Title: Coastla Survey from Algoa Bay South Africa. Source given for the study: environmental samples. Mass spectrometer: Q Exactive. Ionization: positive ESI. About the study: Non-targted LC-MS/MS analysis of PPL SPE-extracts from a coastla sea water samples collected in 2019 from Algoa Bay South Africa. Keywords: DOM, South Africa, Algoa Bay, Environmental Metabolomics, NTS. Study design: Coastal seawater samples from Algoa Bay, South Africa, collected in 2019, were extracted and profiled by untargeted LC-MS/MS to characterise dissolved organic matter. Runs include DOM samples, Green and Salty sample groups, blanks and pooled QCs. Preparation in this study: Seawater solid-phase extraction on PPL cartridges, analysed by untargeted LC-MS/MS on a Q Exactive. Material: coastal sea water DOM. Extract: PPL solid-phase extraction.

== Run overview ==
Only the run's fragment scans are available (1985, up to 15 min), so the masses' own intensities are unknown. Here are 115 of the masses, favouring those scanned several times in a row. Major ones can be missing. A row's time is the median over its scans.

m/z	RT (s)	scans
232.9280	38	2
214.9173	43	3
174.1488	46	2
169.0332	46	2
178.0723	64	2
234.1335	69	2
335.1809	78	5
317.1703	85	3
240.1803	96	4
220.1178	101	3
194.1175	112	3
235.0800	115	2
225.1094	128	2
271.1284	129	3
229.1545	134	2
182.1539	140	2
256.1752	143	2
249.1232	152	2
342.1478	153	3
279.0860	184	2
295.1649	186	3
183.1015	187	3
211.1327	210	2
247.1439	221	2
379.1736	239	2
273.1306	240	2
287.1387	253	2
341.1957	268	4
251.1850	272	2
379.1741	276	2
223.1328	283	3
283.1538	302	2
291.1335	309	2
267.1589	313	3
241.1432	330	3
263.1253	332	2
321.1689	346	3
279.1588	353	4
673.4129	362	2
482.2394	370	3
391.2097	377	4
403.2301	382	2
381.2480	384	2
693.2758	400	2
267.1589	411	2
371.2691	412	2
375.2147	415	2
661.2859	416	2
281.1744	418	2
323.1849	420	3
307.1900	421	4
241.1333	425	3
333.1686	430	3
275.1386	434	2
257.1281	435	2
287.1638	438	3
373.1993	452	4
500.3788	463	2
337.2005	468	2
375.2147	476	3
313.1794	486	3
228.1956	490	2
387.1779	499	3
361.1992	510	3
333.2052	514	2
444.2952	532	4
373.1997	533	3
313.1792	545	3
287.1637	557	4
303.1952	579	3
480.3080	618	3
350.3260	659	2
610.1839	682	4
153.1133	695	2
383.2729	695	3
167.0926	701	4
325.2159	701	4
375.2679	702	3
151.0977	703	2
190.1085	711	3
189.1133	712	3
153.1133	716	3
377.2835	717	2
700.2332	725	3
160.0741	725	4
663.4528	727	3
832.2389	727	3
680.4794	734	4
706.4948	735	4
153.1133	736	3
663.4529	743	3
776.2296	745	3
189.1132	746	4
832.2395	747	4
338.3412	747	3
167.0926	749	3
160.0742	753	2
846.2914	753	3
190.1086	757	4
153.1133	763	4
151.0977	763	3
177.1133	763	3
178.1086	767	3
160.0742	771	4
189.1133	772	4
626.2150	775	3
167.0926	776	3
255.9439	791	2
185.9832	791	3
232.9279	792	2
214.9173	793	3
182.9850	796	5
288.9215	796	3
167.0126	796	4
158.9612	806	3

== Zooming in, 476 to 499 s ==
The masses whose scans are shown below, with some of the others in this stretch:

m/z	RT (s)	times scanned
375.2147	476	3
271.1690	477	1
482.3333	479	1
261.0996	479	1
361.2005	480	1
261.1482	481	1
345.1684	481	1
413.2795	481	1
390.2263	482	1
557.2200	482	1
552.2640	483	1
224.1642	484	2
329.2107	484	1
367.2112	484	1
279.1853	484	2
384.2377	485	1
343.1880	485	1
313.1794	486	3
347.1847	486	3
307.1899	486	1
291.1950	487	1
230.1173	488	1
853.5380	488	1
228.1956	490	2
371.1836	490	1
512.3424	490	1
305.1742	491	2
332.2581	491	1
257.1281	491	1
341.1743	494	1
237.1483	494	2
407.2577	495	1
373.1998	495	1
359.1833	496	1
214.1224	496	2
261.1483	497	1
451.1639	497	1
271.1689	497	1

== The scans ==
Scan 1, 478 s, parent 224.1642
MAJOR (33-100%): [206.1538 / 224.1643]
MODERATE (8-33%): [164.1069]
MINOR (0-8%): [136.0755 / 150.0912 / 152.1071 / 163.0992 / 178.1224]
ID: C13H22NO2+; most likely C13H21NO2 as [M+H]+. No structure assigned.
Peak formulas, by exact mass: 150.0912: C9H12NO+; 152.1071: C9H14NO+; 164.1069: C10H14NO+; 178.1224: C11H16NO+; 206.1538: C13H20NO+; 224.1643: precursor

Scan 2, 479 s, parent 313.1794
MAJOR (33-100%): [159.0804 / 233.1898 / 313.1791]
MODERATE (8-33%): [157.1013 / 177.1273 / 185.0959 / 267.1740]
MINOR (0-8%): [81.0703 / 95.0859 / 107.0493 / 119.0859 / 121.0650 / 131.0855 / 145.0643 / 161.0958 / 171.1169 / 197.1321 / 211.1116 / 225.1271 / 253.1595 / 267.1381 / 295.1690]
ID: Ion formula C20H25O3+; adduct and structure open.
Peak formulas, by exact mass: 81.0703: C6H9+; 95.0859: C7H11+; 107.0493: C7H7O+; 119.0859: C9H11+; 121.0650: C8H9O+; 131.0855: C10H11+; 145.0643: C10H9O+; 157.1013: C12H13+; 159.0804: C11H11O+; 161.0958: C11H13O+; 171.1169: C13H15+; 177.1273: C12H17O+; 185.0959: C13H13O+; 197.1321: C15H17+; 211.1116: C15H15O+; 225.1271: C16H17O+; 253.1595: C18H21O+; 267.1381: C18H19O2+; 267.1740: C19H23O+; 295.1690: C20H23O2+; 313.1791: precursor

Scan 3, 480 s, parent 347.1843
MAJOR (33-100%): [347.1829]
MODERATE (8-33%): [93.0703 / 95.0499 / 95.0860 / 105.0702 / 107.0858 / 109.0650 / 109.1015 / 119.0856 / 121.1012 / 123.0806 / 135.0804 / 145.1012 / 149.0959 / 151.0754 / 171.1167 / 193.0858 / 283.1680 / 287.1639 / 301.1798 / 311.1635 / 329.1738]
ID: Mass differences fit H2O to 329.1738, 2 H2O to 311.1635, CH2O2 to 301.1798, C2H4O2 to 287.1639. By mass alone: 171.1167 C13H15+, 145.1012 C11H13+, 135.0804 C9H11O+, 123.0806 C8H11O+, 121.1012 C9H13+, 119.0856 C9H11+, 109.1015 C8H13+, 109.0650 C7H9O+, 107.0858 C8H11+, 105.0702 C8H9+, 95.0860 C7H11+, 95.0499 C6H7O+, 93.0703 C7H9+. No formula scored well. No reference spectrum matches.

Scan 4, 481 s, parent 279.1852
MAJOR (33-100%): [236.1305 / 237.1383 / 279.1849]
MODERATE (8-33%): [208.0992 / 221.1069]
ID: C19H23N2+; most likely C19H22N2 as [M+H]+. No structure assigned.
Chance of each structure for C19H22N2 [M+H]+: 0.10 CCN(c1ccc(-c2cc3ccccc3[nH]2)cc1)C(C)C (in silico); 0.90 none of these
Peak formulas, by exact mass: 208.0992: C14H12N2+•; 221.1069: C15H13N2+; 236.1305: C16H16N2+•; 237.1383: C16H17N2+; 279.1849: precursor

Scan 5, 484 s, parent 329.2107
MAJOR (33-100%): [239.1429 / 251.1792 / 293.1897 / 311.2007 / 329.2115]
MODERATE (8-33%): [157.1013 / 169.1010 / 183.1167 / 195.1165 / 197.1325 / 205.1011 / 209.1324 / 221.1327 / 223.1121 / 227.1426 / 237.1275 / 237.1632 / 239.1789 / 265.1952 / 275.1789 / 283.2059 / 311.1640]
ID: Ion formula C21H29O3+; adduct and structure open.
Peak formulas, by exact mass: 157.1013: C12H13+; 169.1010: C13H13+; 183.1167: C14H15+; 195.1165: C15H15+; 197.1325: C15H17+; 209.1324: C16H17+; 227.1426: C16H19O+; 237.1632: C18H21+; 239.1429: C17H19O+; 239.1789: C18H23+; 251.1792: C19H23+; 265.1952: C20H25+; 275.1789: C21H23+; 283.2059: C20H27O+; 293.1897: C21H25O+; 311.2007: C21H27O2+; 329.2115: precursor

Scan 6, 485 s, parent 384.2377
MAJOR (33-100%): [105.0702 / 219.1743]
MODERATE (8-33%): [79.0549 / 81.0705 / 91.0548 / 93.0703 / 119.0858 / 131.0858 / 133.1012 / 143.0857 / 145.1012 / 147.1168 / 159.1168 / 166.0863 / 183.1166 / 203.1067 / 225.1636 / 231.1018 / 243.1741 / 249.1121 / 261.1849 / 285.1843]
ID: C20H34NO6+; most likely C20H30O6 as [M+NH4]+. No structure assigned.
Chance of each structure for C20H30O6 [M+NH4]+: 0.24 CC1CCC2(C)C(CC(O)C(O)C23CO3)C1(C)CCC1=CC(O)OC1=O; 0.76 none of these
Peak formulas, by exact mass: 79.0549: C6H7+; 81.0705: C6H9+; 91.0548: C7H7+; 93.0703: C7H9+; 105.0702: C8H9+; 119.0858: C9H11+; 131.0858: C10H11+; 133.1012: C10H13+; 143.0857: C11H11+; 145.1012: C11H13+; 147.1168: C11H15+; 159.1168: C12H15+; 166.0863: C9H12NO2+; 183.1166: C14H15+; 203.1067: C13H15O2+; 219.1743: C15H23O+; 225.1636: C17H21+; 243.1741: C17H23O+; 261.1849: C17H25O2+; 285.1843: C19H25O2+

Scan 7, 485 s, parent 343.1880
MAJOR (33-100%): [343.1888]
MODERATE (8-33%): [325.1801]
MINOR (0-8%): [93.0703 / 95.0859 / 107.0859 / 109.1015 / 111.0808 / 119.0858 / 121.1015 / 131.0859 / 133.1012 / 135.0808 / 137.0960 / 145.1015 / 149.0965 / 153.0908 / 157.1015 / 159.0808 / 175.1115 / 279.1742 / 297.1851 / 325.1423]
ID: Best ion formula, uncertain: C19H28NaO4+.
Peak formulas, by exact mass: 93.0703: C7H9+; 95.0859: C7H11+; 107.0859: C8H11+; 109.1015: C8H13+; 111.0808: C7H11O+; 119.0858: C9H11+; 121.1015: C9H13+; 131.0859: C10H11+; 133.1012: C10H13+; 135.0808: C9H11O+; 137.0960: C9H13O+; 145.1015: C11H13+; 149.0965: C10H13O+; 153.0908: C9H13O2+; 157.1015: C12H13+; 159.0808: C11H11O+; 175.1115: C12H15O+; 343.1888: precursor

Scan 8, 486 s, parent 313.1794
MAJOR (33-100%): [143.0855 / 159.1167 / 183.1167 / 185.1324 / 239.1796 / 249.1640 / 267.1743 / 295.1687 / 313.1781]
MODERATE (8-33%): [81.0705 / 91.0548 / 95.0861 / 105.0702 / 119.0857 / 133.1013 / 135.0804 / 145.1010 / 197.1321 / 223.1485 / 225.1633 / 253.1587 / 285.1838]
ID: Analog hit: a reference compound | CC1=CC(=O)CC2C1CCC(C)C21COC(c2ccoc2)C1=O | [M+H]+ | delta -1.9793 | +CH2 -O. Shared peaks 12, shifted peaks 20. So [M+H]+ of C20H24O3. The formula is firmer than the structure.
Peak formulas, by exact mass: 81.0705: C6H9+; 95.0861: C7H11+; 105.0702: C8H9+; 119.0857: C9H11+; 133.1013: C10H13+; 135.0804: C9H11O+; 143.0855: C11H11+; 145.1010: C11H13+; 159.1167: C12H15+; 183.1167: C14H15+; 185.1324: C14H17+; 197.1321: C15H17+; 223.1485: C17H19+; 225.1633: C17H21+; 239.1796: C18H23+; 249.1640: C19H21+; 267.1743: C19H23O+; 295.1687: C20H23O2+; 313.1781: precursor

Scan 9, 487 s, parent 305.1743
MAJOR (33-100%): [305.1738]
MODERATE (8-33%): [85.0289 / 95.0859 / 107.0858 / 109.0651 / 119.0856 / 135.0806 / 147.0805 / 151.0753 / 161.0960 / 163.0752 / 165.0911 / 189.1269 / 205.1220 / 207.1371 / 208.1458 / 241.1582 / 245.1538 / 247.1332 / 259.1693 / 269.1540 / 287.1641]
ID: Ion formula C18H25O4+; adduct and structure open.
Peak formulas, by exact mass: 85.0289: C4H5O2+; 95.0859: C7H11+; 107.0858: C8H11+; 109.0651: C7H9O+; 119.0856: C9H11+; 135.0806: C9H11O+; 147.0805: C10H11O+; 151.0753: C9H11O2+; 161.0960: C11H13O+; 163.0752: C10H11O2+; 165.0911: C10H13O2+; 189.1269: C13H17O+; 205.1220: C13H17O2+; 208.1458: C13H20O2+•; 241.1582: C17H21O+; 245.1538: C16H21O2+; 247.1332: C15H19O3+; 259.1693: C17H23O2+; 269.1540: C18H21O2+; 287.1641: C18H23O3+; 305.1738: precursor

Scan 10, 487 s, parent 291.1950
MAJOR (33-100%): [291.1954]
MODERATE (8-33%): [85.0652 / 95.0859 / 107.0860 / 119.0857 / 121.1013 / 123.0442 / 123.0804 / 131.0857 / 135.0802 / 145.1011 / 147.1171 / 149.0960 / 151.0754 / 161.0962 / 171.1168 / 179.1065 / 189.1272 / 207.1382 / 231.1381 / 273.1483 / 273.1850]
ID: Ion formula C18H27O3+; adduct and structure open.
Peak formulas, by exact mass: 85.0652: C5H9O+; 95.0859: C7H11+; 107.0860: C8H11+; 119.0857: C9H11+; 121.1013: C9H13+; 123.0442: C7H7O2+; 123.0804: C8H11O+; 131.0857: C10H11+; 135.0802: C9H11O+; 145.1011: C11H13+; 147.1171: C11H15+; 149.0960: C10H13O+; 151.0754: C9H11O2+; 161.0962: C11H13O+; 171.1168: C13H15+; 179.1065: C11H15O2+; 189.1272: C13H17O+; 207.1382: C13H19O2+; 231.1381: C15H19O2+; 273.1850: C18H25O2+; 291.1954: precursor

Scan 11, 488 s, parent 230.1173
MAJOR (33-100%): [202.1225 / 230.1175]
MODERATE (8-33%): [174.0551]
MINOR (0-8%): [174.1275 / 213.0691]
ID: Ion formula C14H16NO2+; adduct and structure open.
Peak formulas, by exact mass: 174.0551: C10H8NO2+; 174.1275: C12H16N+; 202.1225: C13H16NO+; 230.1175: precursor

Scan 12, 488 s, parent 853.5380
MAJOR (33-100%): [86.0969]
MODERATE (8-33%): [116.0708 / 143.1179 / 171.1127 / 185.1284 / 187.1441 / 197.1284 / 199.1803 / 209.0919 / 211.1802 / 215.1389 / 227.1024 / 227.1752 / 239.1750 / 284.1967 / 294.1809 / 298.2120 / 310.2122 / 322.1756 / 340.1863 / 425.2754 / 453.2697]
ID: By mass alone: 143.1179 C7H15N2O+, 116.0708 C5H10NO2+, 86.0969 C5H12N+. Commonly read as 86.0969 (leucine or isoleucine immonium), though other structures fit. No formula scored well. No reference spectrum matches.

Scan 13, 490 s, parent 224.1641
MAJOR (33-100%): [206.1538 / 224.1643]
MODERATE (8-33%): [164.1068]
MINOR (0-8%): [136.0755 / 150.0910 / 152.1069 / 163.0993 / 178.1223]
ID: C13H22NO2+; most likely C13H21NO2 as [M+H]+. No structure assigned.
Peak formulas, by exact mass: 136.0755: C8H10NO+; 150.0910: C9H12NO+; 152.1069: C9H14NO+; 164.1068: C10H14NO+; 178.1223: C11H16NO+; 206.1538: C13H20NO+; 224.1643: precursor

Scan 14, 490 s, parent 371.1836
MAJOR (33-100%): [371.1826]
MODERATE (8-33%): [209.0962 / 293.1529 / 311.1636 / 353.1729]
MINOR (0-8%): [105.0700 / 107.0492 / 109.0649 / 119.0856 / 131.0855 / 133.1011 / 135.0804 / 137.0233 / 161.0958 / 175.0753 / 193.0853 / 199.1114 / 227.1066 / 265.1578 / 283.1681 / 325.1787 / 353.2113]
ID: C20H28NaO5+; most likely C20H28O5 as [M+Na]+. No structure assigned. A better scan would help confirm this.
Peak formulas, by exact mass: 105.0700: C8H9+; 107.0492: C7H7O+; 109.0649: C7H9O+; 119.0856: C9H11+; 131.0855: C10H11+; 133.1011: C10H13+; 135.0804: C9H11O+; 137.0233: C7H5O3+; 161.0958: C11H13O+; 175.0753: C11H11O2+; 199.1114: C14H15O+; 227.1066: C15H15O2+; 283.1681: C17H24NaO2+; 311.1636: C20H23O3+; 325.1787: C19H26NaO3+; 353.1729: C20H26NaO4+; 371.1826: precursor

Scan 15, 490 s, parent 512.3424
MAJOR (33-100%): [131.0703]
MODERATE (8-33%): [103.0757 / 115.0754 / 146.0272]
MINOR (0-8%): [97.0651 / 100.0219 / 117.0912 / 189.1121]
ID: Best ion formula, uncertain: C24H50NO10+.
Peak formulas, by exact mass: 103.0757: C5H11O2+; 115.0754: C6H11O2+; 131.0703: C6H11O3+; 189.1121: C9H17O4+

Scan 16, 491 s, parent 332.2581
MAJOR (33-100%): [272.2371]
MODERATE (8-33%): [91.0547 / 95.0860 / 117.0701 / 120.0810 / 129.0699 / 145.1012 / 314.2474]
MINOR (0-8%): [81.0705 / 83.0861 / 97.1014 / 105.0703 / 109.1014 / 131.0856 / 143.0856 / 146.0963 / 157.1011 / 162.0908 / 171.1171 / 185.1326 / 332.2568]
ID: C21H34NO2+; most likely C21H33NO2 as [M+H]+. No structure assigned.
Peak formulas, by exact mass: 81.0705: C6H9+; 83.0861: C6H11+; 91.0547: C7H7+; 95.0860: C7H11+; 105.0703: C8H9+; 109.1014: C8H13+; 117.0701: C9H9+; 120.0810: C8H10N+; 129.0699: C10H9+; 131.0856: C10H11+; 143.0856: C11H11+; 145.1012: C11H13+; 157.1011: C12H13+; 171.1171: C13H15+; 272.2371: C19H30N+; 314.2474: C21H32NO+; 332.2568: precursor

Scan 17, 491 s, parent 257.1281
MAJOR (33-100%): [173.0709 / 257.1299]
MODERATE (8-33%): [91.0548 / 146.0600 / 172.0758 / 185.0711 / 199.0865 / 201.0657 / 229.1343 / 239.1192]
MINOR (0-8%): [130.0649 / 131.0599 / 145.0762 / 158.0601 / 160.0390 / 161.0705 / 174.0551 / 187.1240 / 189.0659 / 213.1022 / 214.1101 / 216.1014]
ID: Ion formula C15H17N2O2+; adduct and structure open.
Peak formulas, by exact mass: 91.0548: C7H7+; 130.0649: C9H8N+; 131.0599: C8H7N2+; 145.0762: C9H9N2+; 146.0600: C9H8NO+; 158.0601: C10H8NO+; 160.0390: C9H6NO2+; 161.0705: C9H9N2O+; 172.0758: C11H10NO+; 173.0709: C10H9N2O+; 174.0551: C10H8NO2+; 185.0711: C11H9N2O+; 187.1240: C12H15N2+; 199.0865: C12H11N2O+; 201.0657: C11H9N2O2+; 213.1022: C13H13N2O+; 216.1014: C13H14NO2+; 229.1343: C14H17N2O+; 239.1192: C15H15N2O+; 257.1299: precursor

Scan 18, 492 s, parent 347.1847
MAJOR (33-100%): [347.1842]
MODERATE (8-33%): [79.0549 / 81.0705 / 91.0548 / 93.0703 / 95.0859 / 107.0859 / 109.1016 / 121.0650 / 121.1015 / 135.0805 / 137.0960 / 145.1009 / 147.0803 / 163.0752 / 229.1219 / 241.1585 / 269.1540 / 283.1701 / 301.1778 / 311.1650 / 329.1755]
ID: Ion formula C20H27O5+; adduct and structure open.
Peak formulas, by exact mass: 79.0549: C6H7+; 81.0705: C6H9+; 91.0548: C7H7+; 93.0703: C7H9+; 95.0859: C7H11+; 107.0859: C8H11+; 109.1016: C8H13+; 121.0650: C8H9O+; 121.1015: C9H13+; 135.0805: C9H11O+; 137.0960: C9H13O+; 145.1009: C11H13+; 147.0803: C10H11O+; 163.0752: C10H11O2+; 229.1219: C15H17O2+; 241.1585: C17H21O+; 269.1540: C18H21O2+; 283.1701: C19H23O2+; 311.1650: C20H23O3+; 329.1755: C20H25O4+; 347.1842: precursor

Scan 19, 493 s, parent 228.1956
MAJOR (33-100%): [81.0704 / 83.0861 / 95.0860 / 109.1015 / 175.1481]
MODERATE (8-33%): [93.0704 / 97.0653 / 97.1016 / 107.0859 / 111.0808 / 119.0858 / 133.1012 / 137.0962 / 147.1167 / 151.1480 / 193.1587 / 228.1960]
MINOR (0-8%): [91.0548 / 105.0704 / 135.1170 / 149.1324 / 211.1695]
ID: Ion formula C13H26NO2+; adduct and structure open.
Peak formulas, by exact mass: 81.0704: C6H9+; 83.0861: C6H11+; 91.0548: C7H7+; 93.0704: C7H9+; 95.0860: C7H11+; 97.0653: C6H9O+; 97.1016: C7H13+; 105.0704: C8H9+; 107.0859: C8H11+; 109.1015: C8H13+; 111.0808: C7H11O+; 119.0858: C9H11+; 133.1012: C10H13+; 135.1170: C10H15+; 147.1167: C11H15+; 149.1324: C11H17+; 151.1480: C11H19+; 175.1481: C13H19+; 193.1587: C13H21O+; 211.1695: C13H23O2+; 228.1960: precursor

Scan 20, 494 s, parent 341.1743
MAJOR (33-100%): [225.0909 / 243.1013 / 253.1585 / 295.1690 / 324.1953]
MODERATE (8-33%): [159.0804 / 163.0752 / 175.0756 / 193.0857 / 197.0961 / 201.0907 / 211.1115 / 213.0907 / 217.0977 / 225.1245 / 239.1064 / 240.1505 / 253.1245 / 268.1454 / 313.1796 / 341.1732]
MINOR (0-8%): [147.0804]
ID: Ion formula C21H25O4+; adduct and structure open.
Peak formulas, by exact mass: 147.0804: C10H11O+; 159.0804: C11H11O+; 163.0752: C10H11O2+; 175.0756: C11H11O2+; 193.0857: C11H13O3+; 197.0961: C14H13O+; 201.0907: C13H13O2+; 211.1115: C15H15O+; 213.0907: C14H13O2+; 225.0909: C15H13O2+; 239.1064: C16H15O2+; 240.1505: C17H20O+•; 243.1013: C15H15O3+; 253.1585: C18H21O+; 268.1454: C18H20O2+•; 295.1690: C20H23O2+; 313.1796: C20H25O3+; 341.1732: precursor

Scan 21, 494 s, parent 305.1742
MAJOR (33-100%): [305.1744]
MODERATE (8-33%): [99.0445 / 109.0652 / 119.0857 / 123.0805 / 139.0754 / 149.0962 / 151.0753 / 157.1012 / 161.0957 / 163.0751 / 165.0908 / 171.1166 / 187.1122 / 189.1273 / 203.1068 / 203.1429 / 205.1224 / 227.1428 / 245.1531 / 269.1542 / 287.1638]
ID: Ion formula C18H25O4+; adduct and structure open.
Peak formulas, by exact mass: 99.0445: C5H7O2+; 109.0652: C7H9O+; 119.0857: C9H11+; 123.0805: C8H11O+; 139.0754: C8H11O2+; 149.0962: C10H13O+; 151.0753: C9H11O2+; 157.1012: C12H13+; 161.0957: C11H13O+; 163.0751: C10H11O2+; 165.0908: C10H13O2+; 171.1166: C13H15+; 187.1122: C13H15O+; 189.1273: C13H17O+; 203.1068: C13H15O2+; 203.1429: C14H19O+; 205.1224: C13H17O2+; 227.1428: C16H19O+; 245.1531: C16H21O2+; 269.1542: C18H21O2+; 287.1638: C18H23O3+; 305.1744: precursor

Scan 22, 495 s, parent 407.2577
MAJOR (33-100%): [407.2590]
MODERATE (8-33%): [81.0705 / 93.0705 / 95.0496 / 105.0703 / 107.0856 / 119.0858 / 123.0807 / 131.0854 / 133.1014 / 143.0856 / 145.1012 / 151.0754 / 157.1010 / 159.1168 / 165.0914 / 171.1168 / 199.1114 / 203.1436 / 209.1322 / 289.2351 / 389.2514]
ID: Best ion formula, uncertain: C27H35O3+.
Peak formulas, by exact mass: 81.0705: C6H9+; 93.0705: C7H9+; 95.0496: C6H7O+; 105.0703: C8H9+; 107.0856: C8H11+; 119.0858: C9H11+; 123.0807: C8H11O+; 131.0854: C10H11+; 133.1014: C10H13+; 143.0856: C11H11+; 145.1012: C11H13+; 151.0754: C9H11O2+; 157.1010: C12H13+; 159.1168: C12H15+; 165.0914: C10H13O2+; 171.1168: C13H15+; 199.1114: C14H15O+; 203.1436: C14H19O+; 209.1322: C16H17+; 407.2590: precursor

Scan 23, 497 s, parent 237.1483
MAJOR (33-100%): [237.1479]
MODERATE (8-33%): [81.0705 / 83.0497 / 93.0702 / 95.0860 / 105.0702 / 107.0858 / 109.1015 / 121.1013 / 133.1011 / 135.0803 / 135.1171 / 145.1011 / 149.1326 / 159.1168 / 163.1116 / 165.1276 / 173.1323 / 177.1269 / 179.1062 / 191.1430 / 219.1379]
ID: Ion formula C14H21O3+; adduct and structure open.
Peak formulas, by exact mass: 81.0705: C6H9+; 83.0497: C5H7O+; 93.0702: C7H9+; 95.0860: C7H11+; 105.0702: C8H9+; 107.0858: C8H11+; 109.1015: C8H13+; 121.1013: C9H13+; 133.1011: C10H13+; 135.0803: C9H11O+; 135.1171: C10H15+; 145.1011: C11H13+; 149.1326: C11H17+; 159.1168: C12H15+; 163.1116: C11H15O+; 165.1276: C11H17O+; 173.1323: C13H17+; 177.1269: C12H17O+; 179.1062: C11H15O2+; 191.1430: C13H19O+; 219.1379: C14H19O2+; 237.1479: precursor

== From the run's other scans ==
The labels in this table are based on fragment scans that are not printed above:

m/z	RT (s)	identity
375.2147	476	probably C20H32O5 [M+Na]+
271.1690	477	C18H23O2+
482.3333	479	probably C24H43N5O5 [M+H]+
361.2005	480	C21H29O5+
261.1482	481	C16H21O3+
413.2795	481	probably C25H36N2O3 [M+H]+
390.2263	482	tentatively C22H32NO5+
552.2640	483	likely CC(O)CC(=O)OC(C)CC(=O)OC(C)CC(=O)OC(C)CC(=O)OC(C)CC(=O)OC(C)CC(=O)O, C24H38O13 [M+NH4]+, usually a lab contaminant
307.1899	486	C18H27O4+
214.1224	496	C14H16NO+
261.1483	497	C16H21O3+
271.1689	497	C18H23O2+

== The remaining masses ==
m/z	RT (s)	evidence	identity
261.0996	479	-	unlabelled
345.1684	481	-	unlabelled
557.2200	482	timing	probably [M+Na]+ of the molecule that gives 552.2640 (C24H38O13), usually a lab contaminant
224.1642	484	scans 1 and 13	probably C13H21NO2 [M+H]+
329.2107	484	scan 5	C21H29O3+
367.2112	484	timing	probably [M+H]+ of the molecule that gives 384.2377 (C20H30O6)
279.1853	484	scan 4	probably C19H22N2 [M+H]+
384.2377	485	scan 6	probably C20H30O6 [M+NH4]+
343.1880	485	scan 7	tentatively C19H28NaO4+
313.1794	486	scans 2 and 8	probably C20H24O3 [M+H]+
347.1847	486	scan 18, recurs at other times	C20H27O5+ (perhaps background, or a peak's tail)
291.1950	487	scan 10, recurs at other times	C18H27O3+ (perhaps background, or a peak's tail)
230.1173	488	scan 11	C14H16NO2+
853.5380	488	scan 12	unlabelled
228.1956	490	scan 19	C13H26NO2+
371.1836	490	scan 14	probably C20H28O5 [M+Na]+
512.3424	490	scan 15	tentatively C24H50NO10+
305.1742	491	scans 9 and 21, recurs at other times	C18H25O4+ (perhaps background, or a peak's tail)
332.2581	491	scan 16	probably C21H33NO2 [M+H]+
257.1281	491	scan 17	C15H17N2O2+
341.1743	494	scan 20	C21H25O4+
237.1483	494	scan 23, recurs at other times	C14H21O3+ (perhaps background, or a peak's tail)
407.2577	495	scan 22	tentatively C27H35O3+
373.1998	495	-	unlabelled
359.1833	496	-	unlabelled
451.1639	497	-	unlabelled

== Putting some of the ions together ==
- At 483 s, 2 masses probably come from one molecule, likely CC(O)CC(=O)OC(C)CC(=O)OC(C)CC(=O)OC(C)CC(=O)OC(C)CC(=O)OC(C)CC(=O)O (C24H38O13), usually a lab contaminant: 552.2640 [M+NH4]+ and 557.2200 [M+Na]+.
- At 485 s, 2 masses probably come from one molecule, C20H30O6: 384.2377 [M+NH4]+ and 367.2112 [M+H]+.